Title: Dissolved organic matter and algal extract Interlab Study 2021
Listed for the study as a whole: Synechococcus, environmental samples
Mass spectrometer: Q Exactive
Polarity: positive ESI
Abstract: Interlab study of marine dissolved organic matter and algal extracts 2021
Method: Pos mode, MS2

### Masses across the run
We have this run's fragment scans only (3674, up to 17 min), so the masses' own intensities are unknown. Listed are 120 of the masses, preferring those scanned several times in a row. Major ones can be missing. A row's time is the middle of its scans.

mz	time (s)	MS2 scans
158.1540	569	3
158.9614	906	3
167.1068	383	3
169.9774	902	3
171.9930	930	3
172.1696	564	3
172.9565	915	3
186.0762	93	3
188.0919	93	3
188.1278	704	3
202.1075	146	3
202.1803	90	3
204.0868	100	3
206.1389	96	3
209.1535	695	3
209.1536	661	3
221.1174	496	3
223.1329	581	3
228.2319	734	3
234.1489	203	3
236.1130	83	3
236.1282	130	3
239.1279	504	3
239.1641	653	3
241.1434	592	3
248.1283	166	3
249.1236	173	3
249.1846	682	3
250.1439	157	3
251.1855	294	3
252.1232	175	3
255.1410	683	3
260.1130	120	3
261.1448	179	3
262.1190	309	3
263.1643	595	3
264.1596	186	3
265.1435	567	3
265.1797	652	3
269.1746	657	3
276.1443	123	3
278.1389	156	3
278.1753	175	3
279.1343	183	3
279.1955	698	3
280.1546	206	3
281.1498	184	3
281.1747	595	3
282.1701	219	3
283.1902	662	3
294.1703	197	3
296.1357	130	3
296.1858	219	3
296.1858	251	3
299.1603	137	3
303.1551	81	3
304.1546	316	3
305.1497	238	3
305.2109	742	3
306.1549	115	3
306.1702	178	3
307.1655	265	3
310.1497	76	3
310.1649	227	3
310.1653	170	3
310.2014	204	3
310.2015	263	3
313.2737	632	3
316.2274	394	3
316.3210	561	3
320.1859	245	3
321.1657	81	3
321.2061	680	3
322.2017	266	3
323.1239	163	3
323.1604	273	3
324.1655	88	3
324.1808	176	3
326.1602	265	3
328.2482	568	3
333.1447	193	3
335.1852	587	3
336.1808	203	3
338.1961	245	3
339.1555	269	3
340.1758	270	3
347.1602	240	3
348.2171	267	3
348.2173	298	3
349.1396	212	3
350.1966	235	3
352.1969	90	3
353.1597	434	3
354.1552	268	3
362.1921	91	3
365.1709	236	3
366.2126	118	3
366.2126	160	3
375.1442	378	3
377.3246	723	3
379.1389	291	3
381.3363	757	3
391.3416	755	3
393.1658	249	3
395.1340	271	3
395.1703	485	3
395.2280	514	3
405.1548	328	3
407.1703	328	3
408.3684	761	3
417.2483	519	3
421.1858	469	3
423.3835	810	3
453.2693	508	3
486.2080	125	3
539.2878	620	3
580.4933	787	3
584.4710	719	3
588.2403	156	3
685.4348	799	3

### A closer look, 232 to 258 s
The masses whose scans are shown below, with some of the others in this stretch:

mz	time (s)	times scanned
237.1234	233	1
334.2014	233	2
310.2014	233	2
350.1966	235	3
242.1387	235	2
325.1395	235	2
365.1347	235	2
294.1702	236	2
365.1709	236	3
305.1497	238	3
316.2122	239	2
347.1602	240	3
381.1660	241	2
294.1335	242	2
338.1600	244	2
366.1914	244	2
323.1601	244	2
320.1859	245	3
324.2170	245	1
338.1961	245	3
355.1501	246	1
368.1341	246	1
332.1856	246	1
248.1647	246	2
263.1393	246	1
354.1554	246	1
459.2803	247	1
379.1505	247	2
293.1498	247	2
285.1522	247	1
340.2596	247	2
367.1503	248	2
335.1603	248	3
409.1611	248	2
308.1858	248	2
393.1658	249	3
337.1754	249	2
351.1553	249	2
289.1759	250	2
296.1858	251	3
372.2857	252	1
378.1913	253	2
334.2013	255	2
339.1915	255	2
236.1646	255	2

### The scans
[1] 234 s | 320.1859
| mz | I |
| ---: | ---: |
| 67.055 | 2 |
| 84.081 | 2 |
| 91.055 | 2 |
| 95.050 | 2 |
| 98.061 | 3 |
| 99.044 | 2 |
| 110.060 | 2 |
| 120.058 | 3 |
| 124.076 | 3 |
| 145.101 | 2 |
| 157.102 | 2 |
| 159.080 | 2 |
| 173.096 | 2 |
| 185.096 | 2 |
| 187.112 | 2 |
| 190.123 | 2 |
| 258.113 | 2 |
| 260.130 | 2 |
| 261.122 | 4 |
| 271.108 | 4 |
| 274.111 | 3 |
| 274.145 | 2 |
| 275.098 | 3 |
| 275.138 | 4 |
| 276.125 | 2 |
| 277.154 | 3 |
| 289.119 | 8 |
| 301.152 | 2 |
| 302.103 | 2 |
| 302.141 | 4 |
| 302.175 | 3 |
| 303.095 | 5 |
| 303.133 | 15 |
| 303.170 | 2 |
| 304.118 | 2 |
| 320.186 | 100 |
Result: The ion is C18H26NO4+. This scan alone may not settle the call.

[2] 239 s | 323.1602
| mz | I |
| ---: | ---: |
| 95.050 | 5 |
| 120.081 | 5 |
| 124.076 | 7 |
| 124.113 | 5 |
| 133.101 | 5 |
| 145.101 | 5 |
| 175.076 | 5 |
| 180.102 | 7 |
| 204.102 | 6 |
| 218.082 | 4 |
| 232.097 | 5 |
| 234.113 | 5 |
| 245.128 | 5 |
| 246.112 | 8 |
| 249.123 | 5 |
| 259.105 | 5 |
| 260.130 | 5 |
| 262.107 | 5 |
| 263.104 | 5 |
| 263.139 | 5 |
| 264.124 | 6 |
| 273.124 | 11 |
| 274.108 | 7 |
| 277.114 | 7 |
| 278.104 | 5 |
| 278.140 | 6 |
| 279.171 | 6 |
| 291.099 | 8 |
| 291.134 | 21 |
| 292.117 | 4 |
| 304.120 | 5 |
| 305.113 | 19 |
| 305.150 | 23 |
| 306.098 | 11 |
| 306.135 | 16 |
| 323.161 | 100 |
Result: Tentative composition C16H23N2O5+. Estimated probability 0.81.
Peak assignments:
  95.050 C6H7O+
  120.081 C8H10N+
  124.076 C7H10NO+
  124.113 C8H14N+
  145.101 C11H13+
  175.076 C11H11O2+
  180.102 C10H14NO2+
  204.102 C12H14NO2+
  218.082 C12H12NO3+
  232.097 C13H14NO3+ (loss of C3H9NO2)
  234.113 C13H16NO3+ (loss of C3H7NO2)
  263.104 C13H15N2O4+ (loss of C3H8O)
  263.139 C14H19N2O3+ (loss of C2H4O2)
  264.124 C14H18NO4+ (loss of C2H5NO)
  273.124 C15H17N2O3+
  274.108 C15H16NO4+
  278.140 C15H20NO4+ (loss of CH3NO)
  279.171 C15H23N2O3+ (loss of CO2)
  291.134 C15H19N2O4+ (loss of CH4O)
  305.150 C16H21N2O4+ (loss of H2O)
  306.135 C16H20NO5+ (loss of NH3)
  323.161 precursor

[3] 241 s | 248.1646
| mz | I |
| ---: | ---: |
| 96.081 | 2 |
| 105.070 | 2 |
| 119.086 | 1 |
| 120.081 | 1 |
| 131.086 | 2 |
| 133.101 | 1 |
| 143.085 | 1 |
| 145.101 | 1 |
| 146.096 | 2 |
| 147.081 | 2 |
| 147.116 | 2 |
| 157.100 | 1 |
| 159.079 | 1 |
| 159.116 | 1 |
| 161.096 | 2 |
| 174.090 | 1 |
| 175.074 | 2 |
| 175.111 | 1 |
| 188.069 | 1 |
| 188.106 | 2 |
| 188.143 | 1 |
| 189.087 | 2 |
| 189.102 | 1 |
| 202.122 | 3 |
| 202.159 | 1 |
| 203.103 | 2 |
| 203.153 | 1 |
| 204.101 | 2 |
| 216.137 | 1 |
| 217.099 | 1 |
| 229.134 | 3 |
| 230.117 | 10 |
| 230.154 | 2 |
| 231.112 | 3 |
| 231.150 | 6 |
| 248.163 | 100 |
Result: Precursor loses H2O to 230.154, CH2O2 to 202.159, C2H6O to 202.122. By mass alone: 146.096 C10H12N+, 131.086 C10H11+, 120.081 C8H10N+, 119.086 C9H11+, 105.070 C8H9+, 96.081 C6H10N+.

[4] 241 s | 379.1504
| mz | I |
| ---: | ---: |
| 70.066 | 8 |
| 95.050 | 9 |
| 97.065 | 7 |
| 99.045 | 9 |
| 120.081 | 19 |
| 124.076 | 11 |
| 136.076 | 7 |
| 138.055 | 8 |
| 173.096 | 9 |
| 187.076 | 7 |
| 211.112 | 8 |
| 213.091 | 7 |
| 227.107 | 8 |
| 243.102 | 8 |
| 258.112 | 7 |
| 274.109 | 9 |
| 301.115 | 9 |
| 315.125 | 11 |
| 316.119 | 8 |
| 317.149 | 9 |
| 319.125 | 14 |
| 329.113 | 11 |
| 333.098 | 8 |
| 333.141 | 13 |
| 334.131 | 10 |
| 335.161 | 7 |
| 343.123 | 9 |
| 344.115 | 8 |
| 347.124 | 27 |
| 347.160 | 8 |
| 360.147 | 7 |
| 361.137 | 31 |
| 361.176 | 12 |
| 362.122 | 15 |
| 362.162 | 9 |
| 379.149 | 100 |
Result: Tentative composition C18H23N2O7+. This scan alone may not settle the call. Estimated probability 0.75.
Peak assignments:
  70.066 C4H8N+
  95.050 C6H7O+
  97.065 C6H9O+
  99.045 C5H7O2+
  120.081 C8H10N+
  124.076 C7H10NO+
  136.076 C8H10NO+
  138.055 C7H8NO2+
  173.096 C12H13O+
  187.076 C12H11O2+
  211.112 C15H15O+
  213.091 C14H13O2+
  227.107 C15H15O2+
  243.102 C15H15O3+
  258.112 C15H16NO3+
  274.109 C15H16NO4+
  316.119 C17H18NO5+ (loss of CH5NO2)
  329.113 C17H17N2O5+
  333.098 C17H17O7+ (loss of CH6N2)
  335.161 C17H23N2O5+ (loss of CO2)
  344.115 C18H18NO6+ (loss of H2O + NH3)
  347.124 C17H19N2O6+ (loss of CH4O)
  379.149 precursor

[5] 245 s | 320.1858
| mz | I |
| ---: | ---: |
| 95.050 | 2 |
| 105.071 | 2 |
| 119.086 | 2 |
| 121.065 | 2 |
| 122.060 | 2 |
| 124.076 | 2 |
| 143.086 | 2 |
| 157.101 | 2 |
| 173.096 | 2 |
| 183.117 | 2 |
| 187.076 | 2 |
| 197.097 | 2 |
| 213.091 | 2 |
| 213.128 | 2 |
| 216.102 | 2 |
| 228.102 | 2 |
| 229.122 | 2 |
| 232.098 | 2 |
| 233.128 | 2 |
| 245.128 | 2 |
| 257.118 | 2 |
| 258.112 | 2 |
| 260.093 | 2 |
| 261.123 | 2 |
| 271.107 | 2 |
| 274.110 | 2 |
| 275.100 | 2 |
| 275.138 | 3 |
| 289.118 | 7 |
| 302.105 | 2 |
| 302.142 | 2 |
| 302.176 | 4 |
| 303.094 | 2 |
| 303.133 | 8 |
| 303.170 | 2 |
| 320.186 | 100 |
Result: Tentative composition C18H26NO4+.

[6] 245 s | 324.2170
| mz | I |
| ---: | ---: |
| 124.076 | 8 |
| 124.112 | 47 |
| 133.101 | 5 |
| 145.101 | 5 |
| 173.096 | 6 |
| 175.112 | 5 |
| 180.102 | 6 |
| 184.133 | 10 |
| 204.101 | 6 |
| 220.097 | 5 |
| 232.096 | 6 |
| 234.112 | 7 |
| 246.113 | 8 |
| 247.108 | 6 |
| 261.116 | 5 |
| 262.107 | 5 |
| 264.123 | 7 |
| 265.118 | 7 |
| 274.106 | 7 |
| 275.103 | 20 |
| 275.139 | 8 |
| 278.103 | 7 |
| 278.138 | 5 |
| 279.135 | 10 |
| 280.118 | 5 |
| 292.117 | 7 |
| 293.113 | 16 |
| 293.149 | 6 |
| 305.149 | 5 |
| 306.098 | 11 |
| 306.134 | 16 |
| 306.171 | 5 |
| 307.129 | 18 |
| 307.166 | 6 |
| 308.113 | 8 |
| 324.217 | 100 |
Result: Tentative composition C18H30NO4+.

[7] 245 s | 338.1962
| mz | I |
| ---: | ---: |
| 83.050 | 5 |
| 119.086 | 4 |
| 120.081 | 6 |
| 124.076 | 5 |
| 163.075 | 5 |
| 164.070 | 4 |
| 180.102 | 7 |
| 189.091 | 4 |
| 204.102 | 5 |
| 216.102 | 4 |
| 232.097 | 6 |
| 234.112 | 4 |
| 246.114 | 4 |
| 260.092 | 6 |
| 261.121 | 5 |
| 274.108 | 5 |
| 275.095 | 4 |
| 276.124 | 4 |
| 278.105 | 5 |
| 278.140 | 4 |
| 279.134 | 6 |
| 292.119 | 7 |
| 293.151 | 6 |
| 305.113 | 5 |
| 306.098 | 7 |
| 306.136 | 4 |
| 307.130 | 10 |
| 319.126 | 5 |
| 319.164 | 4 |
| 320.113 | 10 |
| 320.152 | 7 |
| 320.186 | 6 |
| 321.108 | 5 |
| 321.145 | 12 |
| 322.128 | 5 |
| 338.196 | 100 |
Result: Tentative composition C18H28NO5+. This scan alone may not settle the call.

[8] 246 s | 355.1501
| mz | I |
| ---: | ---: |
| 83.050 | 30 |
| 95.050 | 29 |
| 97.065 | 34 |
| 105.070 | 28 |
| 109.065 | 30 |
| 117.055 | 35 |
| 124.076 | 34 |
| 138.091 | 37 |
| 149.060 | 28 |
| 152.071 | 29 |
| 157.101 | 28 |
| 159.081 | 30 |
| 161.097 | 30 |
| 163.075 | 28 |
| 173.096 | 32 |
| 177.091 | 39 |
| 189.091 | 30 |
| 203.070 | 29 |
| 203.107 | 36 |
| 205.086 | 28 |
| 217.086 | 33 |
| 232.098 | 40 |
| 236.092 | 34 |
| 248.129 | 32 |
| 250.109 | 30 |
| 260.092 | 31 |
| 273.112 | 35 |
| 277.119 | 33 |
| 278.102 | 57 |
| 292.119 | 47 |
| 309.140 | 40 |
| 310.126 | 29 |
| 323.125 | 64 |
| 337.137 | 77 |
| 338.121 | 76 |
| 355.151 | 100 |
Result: Tentative composition C16H23N2O7+. Another ion of the same compound would help confirm this. Estimated probability 0.89.
Peak assignments:
  83.050 C5H7O+
  95.050 C6H7O+
  97.065 C6H9O+
  105.070 C8H9+
  109.065 C7H9O+
  117.055 C5H9O3+
  124.076 C7H10NO+
  138.091 C8H12NO+
  149.060 C9H9O2+
  152.071 C8H10NO2+
  157.101 C12H13+
  159.081 C11H11O+
  161.097 C11H13O+
  163.075 C10H11O2+
  173.096 C12H13O+
  177.091 C11H13O2+
  189.091 C12H13O2+
  203.070 C12H11O3+
  203.107 C13H15O2+
  205.086 C12H13O3+
  217.086 C13H13O3+
  232.098 C13H14NO3+
  236.092 C12H14NO4+
  248.129 C14H18NO3+
  250.109 C13H16NO4+
  260.092 C14H14NO4+
  277.119 C14H17N2O4+ (loss of C2H6O3)
  292.119 C15H18NO5+ (loss of CH5NO2)
  323.125 C15H19N2O6+ (loss of CH4O)
  355.151 precursor

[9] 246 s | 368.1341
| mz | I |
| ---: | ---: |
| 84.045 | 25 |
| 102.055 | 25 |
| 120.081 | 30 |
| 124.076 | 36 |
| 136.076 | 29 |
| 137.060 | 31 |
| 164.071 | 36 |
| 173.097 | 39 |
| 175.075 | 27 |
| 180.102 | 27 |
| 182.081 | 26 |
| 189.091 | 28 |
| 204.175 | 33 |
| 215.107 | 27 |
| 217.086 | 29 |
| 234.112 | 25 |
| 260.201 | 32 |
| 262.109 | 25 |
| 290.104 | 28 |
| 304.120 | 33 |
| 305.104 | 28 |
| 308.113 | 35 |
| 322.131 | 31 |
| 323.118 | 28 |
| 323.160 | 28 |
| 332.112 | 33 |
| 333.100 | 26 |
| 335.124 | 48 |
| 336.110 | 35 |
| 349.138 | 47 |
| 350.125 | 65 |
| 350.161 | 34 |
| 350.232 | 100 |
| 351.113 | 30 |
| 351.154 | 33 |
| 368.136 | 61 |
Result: Tentative composition C17H22NO8+. Estimated probability 0.51.
Peak assignments:
  84.045 C4H6NO+
  102.055 C4H8NO2+
  120.081 C8H10N+
  124.076 C7H10NO+
  136.076 C8H10NO+
  137.060 C8H9O2+
  164.071 C9H10NO2+
  173.097 C12H13O+
  175.075 C11H11O2+
  180.102 C10H14NO2+
  182.081 C9H12NO3+
  189.091 C12H13O2+
  215.107 C14H15O2+
  217.086 C13H13O3+
  262.109 C14H16NO4+
  290.104 C15H16NO5+ (loss of C2H6O3)
  304.120 C16H18NO5+ (loss of CH2O2 + H2O)
  308.113 C15H18NO6+ (loss of C2H4O2)
  322.131 C16H20NO6+ (loss of CH2O2)
  350.125 C17H20NO7+ (loss of H2O)
  368.136 precursor

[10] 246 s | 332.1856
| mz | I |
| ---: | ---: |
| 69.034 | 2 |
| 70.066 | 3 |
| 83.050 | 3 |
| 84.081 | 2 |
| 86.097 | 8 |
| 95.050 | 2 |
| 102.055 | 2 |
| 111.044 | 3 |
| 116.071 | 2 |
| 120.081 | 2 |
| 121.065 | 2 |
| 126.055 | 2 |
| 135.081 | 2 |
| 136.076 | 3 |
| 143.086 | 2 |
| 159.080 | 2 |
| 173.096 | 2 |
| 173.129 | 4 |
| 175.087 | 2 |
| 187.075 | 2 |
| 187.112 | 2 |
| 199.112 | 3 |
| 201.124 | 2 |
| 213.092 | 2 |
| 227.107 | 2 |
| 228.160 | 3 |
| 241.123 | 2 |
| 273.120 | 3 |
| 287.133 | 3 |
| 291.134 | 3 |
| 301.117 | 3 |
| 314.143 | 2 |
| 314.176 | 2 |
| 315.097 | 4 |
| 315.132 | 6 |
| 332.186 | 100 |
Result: Tentative composition C19H26NO4+. Estimated probability 0.72.
Peak assignments:
  69.034 C4H5O+
  70.066 C4H8N+
  83.050 C5H7O+
  84.081 C5H10N+
  86.097 C5H12N+
  95.050 C6H7O+
  102.055 C4H8NO2+
  111.044 C6H7O2+
  116.071 C5H10NO2+
  120.081 C8H10N+
  121.065 C8H9O+
  126.055 C6H8NO2+
  135.081 C9H11O+
  136.076 C8H10NO+
  143.086 C11H11+
  173.096 C12H13O+
  187.112 C13H15O+
  199.112 C14H15O+
  213.092 C14H13O2+
  227.107 C15H15O2+
  228.160 C12H22NO3+
  241.123 C16H17O2+ (loss of C3H9NO2)
  314.176 C19H24NO3+ (loss of H2O)
  332.186 precursor

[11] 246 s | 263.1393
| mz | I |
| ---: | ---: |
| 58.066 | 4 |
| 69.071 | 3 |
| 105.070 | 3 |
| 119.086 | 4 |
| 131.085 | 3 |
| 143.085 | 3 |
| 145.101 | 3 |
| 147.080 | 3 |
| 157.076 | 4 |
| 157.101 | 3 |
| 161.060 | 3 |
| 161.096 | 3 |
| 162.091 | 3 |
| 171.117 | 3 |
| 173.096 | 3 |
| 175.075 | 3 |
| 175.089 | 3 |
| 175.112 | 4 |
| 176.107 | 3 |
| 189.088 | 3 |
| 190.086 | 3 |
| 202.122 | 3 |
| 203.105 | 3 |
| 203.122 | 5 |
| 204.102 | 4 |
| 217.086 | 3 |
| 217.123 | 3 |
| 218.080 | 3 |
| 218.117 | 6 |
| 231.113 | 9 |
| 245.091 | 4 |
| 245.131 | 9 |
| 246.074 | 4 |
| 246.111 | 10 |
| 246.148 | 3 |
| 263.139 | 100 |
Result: Likely formula C14H18N2O3 ([M+H]+, ion C14H19N2O3+). Estimated probability 0.71.
Peak assignments:
  58.066 C3H8N+
  69.071 C5H9+
  105.070 C8H9+
  119.086 C9H11+
  131.085 C10H11+
  143.085 C11H11+
  145.101 C11H13+
  147.080 C10H11O+
  157.076 C10H9N2+
  157.101 C12H13+
  161.060 C10H9O2+
  161.096 C11H13O+
  162.091 C10H12NO+
  171.117 C13H15+ (loss of CH4N2O3)
  173.096 C12H13O+ (loss of C2H6N2O2)
  175.075 C11H11O2+ (loss of C3H8N2O)
  175.112 C12H15O+ (loss of C2H4N2O2)
  176.107 C11H14NO+ (loss of C3H5NO2)
  190.086 C11H12NO2+ (loss of C3H7NO)
  202.122 C13H16NO+ (loss of CH3NO2)
  204.102 C12H14NO2+ (loss of C2H5NO)
  217.086 C13H13O3+ (loss of CH6N2)
  231.113 C13H15N2O2+ (loss of CH4O)
  263.139 precursor

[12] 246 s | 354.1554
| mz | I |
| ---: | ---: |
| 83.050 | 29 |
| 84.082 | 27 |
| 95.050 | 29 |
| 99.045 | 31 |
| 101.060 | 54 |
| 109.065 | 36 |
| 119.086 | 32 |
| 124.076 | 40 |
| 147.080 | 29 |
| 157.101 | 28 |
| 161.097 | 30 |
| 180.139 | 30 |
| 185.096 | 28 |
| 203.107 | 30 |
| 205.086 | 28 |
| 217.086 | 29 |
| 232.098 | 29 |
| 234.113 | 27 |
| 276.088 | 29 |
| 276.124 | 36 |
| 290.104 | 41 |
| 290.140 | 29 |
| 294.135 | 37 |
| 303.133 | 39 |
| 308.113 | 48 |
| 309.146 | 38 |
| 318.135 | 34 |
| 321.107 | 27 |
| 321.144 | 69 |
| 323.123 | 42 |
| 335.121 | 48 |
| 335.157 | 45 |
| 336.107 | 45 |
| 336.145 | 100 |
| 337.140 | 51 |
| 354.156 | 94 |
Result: Tentative composition C17H24NO7+. This scan alone may not settle the call. Estimated probability 0.78.
Peak assignments:
  83.050 C5H7O+
  84.082 C5H10N+
  95.050 C6H7O+
  99.045 C5H7O2+
  101.060 C5H9O2+
  109.065 C7H9O+
  119.086 C9H11+
  124.076 C7H10NO+
  147.080 C10H11O+
  157.101 C12H13+
  161.097 C11H13O+
  180.139 C11H18NO+
  185.096 C13H13O+
  203.107 C13H15O2+
  205.086 C12H13O3+
  217.086 C13H13O3+
  232.098 C13H14NO3+
  234.113 C13H16NO3+
  276.088 C14H14NO5+
  276.124 C15H18NO4+ (loss of C2H6O3)
  290.104 C15H16NO5+
  290.140 C16H20NO4+ (loss of CH2O2 + H2O)
  294.135 C15H20NO5+ (loss of C2H4O2)
  303.133 C13H21NO7+•
  308.113 C15H18NO6+ (loss of C2H6O)
  318.135 C17H20NO5+ (loss of 2 H2O)
  336.145 C17H22NO6+ (loss of H2O)
  354.156 precursor

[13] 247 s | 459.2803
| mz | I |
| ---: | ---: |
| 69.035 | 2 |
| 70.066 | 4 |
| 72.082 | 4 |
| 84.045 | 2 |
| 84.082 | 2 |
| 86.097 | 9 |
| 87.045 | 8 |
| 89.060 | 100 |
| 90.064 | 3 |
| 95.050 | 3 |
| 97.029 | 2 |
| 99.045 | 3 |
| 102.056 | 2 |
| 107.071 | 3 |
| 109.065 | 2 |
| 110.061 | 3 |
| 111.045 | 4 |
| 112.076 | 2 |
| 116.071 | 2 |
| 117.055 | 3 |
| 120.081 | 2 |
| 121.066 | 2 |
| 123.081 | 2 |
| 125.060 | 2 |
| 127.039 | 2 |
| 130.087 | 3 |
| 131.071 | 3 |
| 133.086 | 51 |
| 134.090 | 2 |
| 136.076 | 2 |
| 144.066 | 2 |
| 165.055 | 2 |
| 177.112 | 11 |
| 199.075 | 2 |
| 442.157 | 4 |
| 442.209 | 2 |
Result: [M+H]+ of C20H42O11, probably decaethylene glycol, OCCOCCOCCOCCOCCOCCOCCOCCOCCOCCO. Estimated probability 0.87. Likely class: Organooxygen compounds.
Chance of each structure for C20H42O11 [M+H]+:
  decaethylene glycol, OCCOCCOCCOCCOCCOCCOCCOCCOCCOCCO: 87%
  something else: 13%
Peak assignments:
  87.045 C4H7O2+
  89.060 C4H9O2+ (*CCOCCO)
  177.112 C8H17O4+ (*CCOCCOCCOCCO)

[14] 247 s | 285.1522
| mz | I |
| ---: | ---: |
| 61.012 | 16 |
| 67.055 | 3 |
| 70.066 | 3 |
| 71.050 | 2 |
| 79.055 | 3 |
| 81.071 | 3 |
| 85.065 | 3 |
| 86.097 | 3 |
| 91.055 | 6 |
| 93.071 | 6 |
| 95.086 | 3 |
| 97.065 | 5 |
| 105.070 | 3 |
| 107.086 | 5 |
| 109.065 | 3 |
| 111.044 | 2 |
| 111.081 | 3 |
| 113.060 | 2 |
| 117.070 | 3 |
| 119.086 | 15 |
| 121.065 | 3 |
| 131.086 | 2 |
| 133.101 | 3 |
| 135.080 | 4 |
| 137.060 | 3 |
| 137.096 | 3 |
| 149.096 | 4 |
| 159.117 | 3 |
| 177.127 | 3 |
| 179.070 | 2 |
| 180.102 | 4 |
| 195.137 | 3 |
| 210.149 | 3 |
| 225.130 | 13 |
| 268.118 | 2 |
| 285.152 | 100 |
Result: Precursor loses C2H4O2 to 225.130. By mass alone: 135.080 C9H11O+, 121.065 C8H9O+, 119.086 C9H11+, 113.060 C6H9O2+, 111.081 C7H11O+, 111.044 C6H7O2+, 109.065 C7H9O+, 107.086 C8H11+, 105.070 C8H9+, 97.065 C6H9O+, 95.086 C7H11+, 93.071 C7H9+, 91.055 C7H7+, 86.097 C5H12N+, 85.065 C5H9O+, 81.071 C6H9+, 79.055 C6H7+, 70.066 C4H8N+, 67.055 C5H7+. Possible markers: 91.055 (benzyl or tropylium), 86.097 (leucine or isoleucine immonium), 70.066 (proline immonium).

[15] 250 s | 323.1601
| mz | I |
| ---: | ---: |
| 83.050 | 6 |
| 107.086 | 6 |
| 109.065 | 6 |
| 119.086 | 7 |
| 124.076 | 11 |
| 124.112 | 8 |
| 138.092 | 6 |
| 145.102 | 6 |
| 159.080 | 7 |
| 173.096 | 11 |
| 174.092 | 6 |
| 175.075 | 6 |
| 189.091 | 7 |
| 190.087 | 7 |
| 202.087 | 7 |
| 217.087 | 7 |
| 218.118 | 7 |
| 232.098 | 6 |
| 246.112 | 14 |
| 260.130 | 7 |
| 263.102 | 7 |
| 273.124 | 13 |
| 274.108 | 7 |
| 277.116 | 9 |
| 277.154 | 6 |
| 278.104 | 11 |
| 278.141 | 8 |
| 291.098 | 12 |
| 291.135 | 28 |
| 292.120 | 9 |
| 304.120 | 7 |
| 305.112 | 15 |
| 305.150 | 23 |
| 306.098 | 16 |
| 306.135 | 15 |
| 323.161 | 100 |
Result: The ion is C16H23N2O5+. Estimated probability 1.00.
Peak assignments:
  83.050 C5H7O+
  107.086 C8H11+
  109.065 C7H9O+
  119.086 C9H11+
  124.076 C7H10NO+
  124.112 C8H14N+
  138.092 C8H12NO+
  145.102 C11H13+
  159.080 C11H11O+
  174.092 C11H12NO+
  175.075 C11H11O2+
  189.091 C12H13O2+
  190.087 C11H12NO2+
  202.087 C12H12NO2+
  217.087 C13H13O3+
  218.118 C13H16NO2+
  232.098 C13H14NO3+ (loss of C3H9NO2)
  260.130 C15H18NO3+ (loss of CH5NO2)
  273.124 C15H17N2O3+
  274.108 C15H16NO4+
  278.104 C14H16NO5+ (loss of C2H7N)
  291.135 C15H19N2O4+ (loss of CH4O)
  292.120 C15H18NO5+ (loss of CH5N)
  305.150 C16H21N2O4+ (loss of H2O)
  306.135 C16H20NO5+ (loss of NH3)
  323.161 precursor

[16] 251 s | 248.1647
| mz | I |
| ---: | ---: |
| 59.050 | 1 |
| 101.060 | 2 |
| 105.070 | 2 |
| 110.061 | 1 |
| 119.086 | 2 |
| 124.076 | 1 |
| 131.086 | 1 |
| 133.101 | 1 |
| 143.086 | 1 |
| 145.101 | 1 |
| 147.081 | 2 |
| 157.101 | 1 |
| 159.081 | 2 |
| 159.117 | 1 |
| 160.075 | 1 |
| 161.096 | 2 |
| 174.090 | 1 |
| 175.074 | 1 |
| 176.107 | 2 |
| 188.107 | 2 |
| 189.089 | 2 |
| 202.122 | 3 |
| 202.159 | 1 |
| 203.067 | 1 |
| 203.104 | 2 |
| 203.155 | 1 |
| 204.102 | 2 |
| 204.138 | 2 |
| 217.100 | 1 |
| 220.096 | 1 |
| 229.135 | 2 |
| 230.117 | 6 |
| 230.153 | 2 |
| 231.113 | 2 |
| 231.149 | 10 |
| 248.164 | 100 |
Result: The ion is C15H22NO2+.

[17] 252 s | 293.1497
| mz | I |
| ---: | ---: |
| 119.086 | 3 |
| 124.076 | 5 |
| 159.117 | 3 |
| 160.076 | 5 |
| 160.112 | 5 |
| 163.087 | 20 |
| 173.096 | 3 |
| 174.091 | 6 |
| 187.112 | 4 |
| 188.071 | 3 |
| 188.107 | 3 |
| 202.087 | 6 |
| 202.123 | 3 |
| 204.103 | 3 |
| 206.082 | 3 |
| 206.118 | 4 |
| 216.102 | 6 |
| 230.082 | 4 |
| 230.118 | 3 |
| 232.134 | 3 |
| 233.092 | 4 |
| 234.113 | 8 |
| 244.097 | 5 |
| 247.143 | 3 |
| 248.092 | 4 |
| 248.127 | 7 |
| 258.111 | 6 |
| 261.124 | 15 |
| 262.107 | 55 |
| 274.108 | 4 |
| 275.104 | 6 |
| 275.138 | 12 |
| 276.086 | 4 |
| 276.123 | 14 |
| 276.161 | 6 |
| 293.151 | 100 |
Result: Likely formula C15H20N2O4 ([M+H]+, ion C15H21N2O4+).

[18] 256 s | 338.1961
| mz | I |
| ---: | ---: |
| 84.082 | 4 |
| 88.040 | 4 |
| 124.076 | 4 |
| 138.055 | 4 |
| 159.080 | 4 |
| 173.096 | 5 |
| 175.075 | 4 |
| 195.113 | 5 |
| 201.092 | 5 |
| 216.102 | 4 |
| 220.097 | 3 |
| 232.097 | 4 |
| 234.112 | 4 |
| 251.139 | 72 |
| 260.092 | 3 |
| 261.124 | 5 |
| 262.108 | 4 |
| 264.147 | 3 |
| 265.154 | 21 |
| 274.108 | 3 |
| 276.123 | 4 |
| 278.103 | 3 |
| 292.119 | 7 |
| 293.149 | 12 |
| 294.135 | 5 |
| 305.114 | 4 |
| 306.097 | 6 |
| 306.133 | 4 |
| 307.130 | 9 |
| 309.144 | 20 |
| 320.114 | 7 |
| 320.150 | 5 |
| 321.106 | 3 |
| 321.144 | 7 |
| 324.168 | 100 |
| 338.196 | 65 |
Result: Tentative composition C18H28NO5+. Another ion of the same compound would help confirm this. Some main peaks are unassigned, so the spectrum may be mixed.

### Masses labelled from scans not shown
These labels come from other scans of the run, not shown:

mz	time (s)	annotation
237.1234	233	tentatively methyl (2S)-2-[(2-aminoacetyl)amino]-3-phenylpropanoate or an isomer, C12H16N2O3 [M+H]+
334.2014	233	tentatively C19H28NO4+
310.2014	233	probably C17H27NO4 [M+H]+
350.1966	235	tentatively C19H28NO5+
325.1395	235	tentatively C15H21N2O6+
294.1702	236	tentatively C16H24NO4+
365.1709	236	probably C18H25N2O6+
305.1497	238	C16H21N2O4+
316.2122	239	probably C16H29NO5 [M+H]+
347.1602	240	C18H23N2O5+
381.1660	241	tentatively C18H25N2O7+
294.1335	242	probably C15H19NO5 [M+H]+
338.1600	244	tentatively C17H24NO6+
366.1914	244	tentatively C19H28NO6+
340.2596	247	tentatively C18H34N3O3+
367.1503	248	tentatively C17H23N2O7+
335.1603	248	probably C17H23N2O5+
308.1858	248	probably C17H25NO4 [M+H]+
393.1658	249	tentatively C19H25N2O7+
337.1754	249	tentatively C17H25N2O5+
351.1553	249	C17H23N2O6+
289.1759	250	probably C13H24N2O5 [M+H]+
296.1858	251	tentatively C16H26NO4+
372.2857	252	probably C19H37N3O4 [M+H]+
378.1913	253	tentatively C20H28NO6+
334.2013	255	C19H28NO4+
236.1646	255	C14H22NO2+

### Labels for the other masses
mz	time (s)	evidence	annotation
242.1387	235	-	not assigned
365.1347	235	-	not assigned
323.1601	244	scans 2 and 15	tentatively C16H23N2O5+
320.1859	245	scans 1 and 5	probably C18H26NO4+
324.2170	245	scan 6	tentatively C18H30NO4+
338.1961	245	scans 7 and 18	tentatively C18H28NO5+
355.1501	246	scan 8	tentatively C16H23N2O7+
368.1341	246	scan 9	tentatively C17H22NO8+
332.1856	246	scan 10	tentatively C19H26NO4+
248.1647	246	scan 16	probably C15H22NO2+
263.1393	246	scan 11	probably C14H18N2O3 [M+H]+
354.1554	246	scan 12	tentatively C17H24NO7+
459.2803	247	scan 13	likely decaethylene glycol, C20H42O11 [M+H]+, usually a lab contaminant
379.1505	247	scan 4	tentatively C18H23N2O7+
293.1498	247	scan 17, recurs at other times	probably C15H20N2O4 [M+H]+ (perhaps background, or a peak's tail)
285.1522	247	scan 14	not assigned
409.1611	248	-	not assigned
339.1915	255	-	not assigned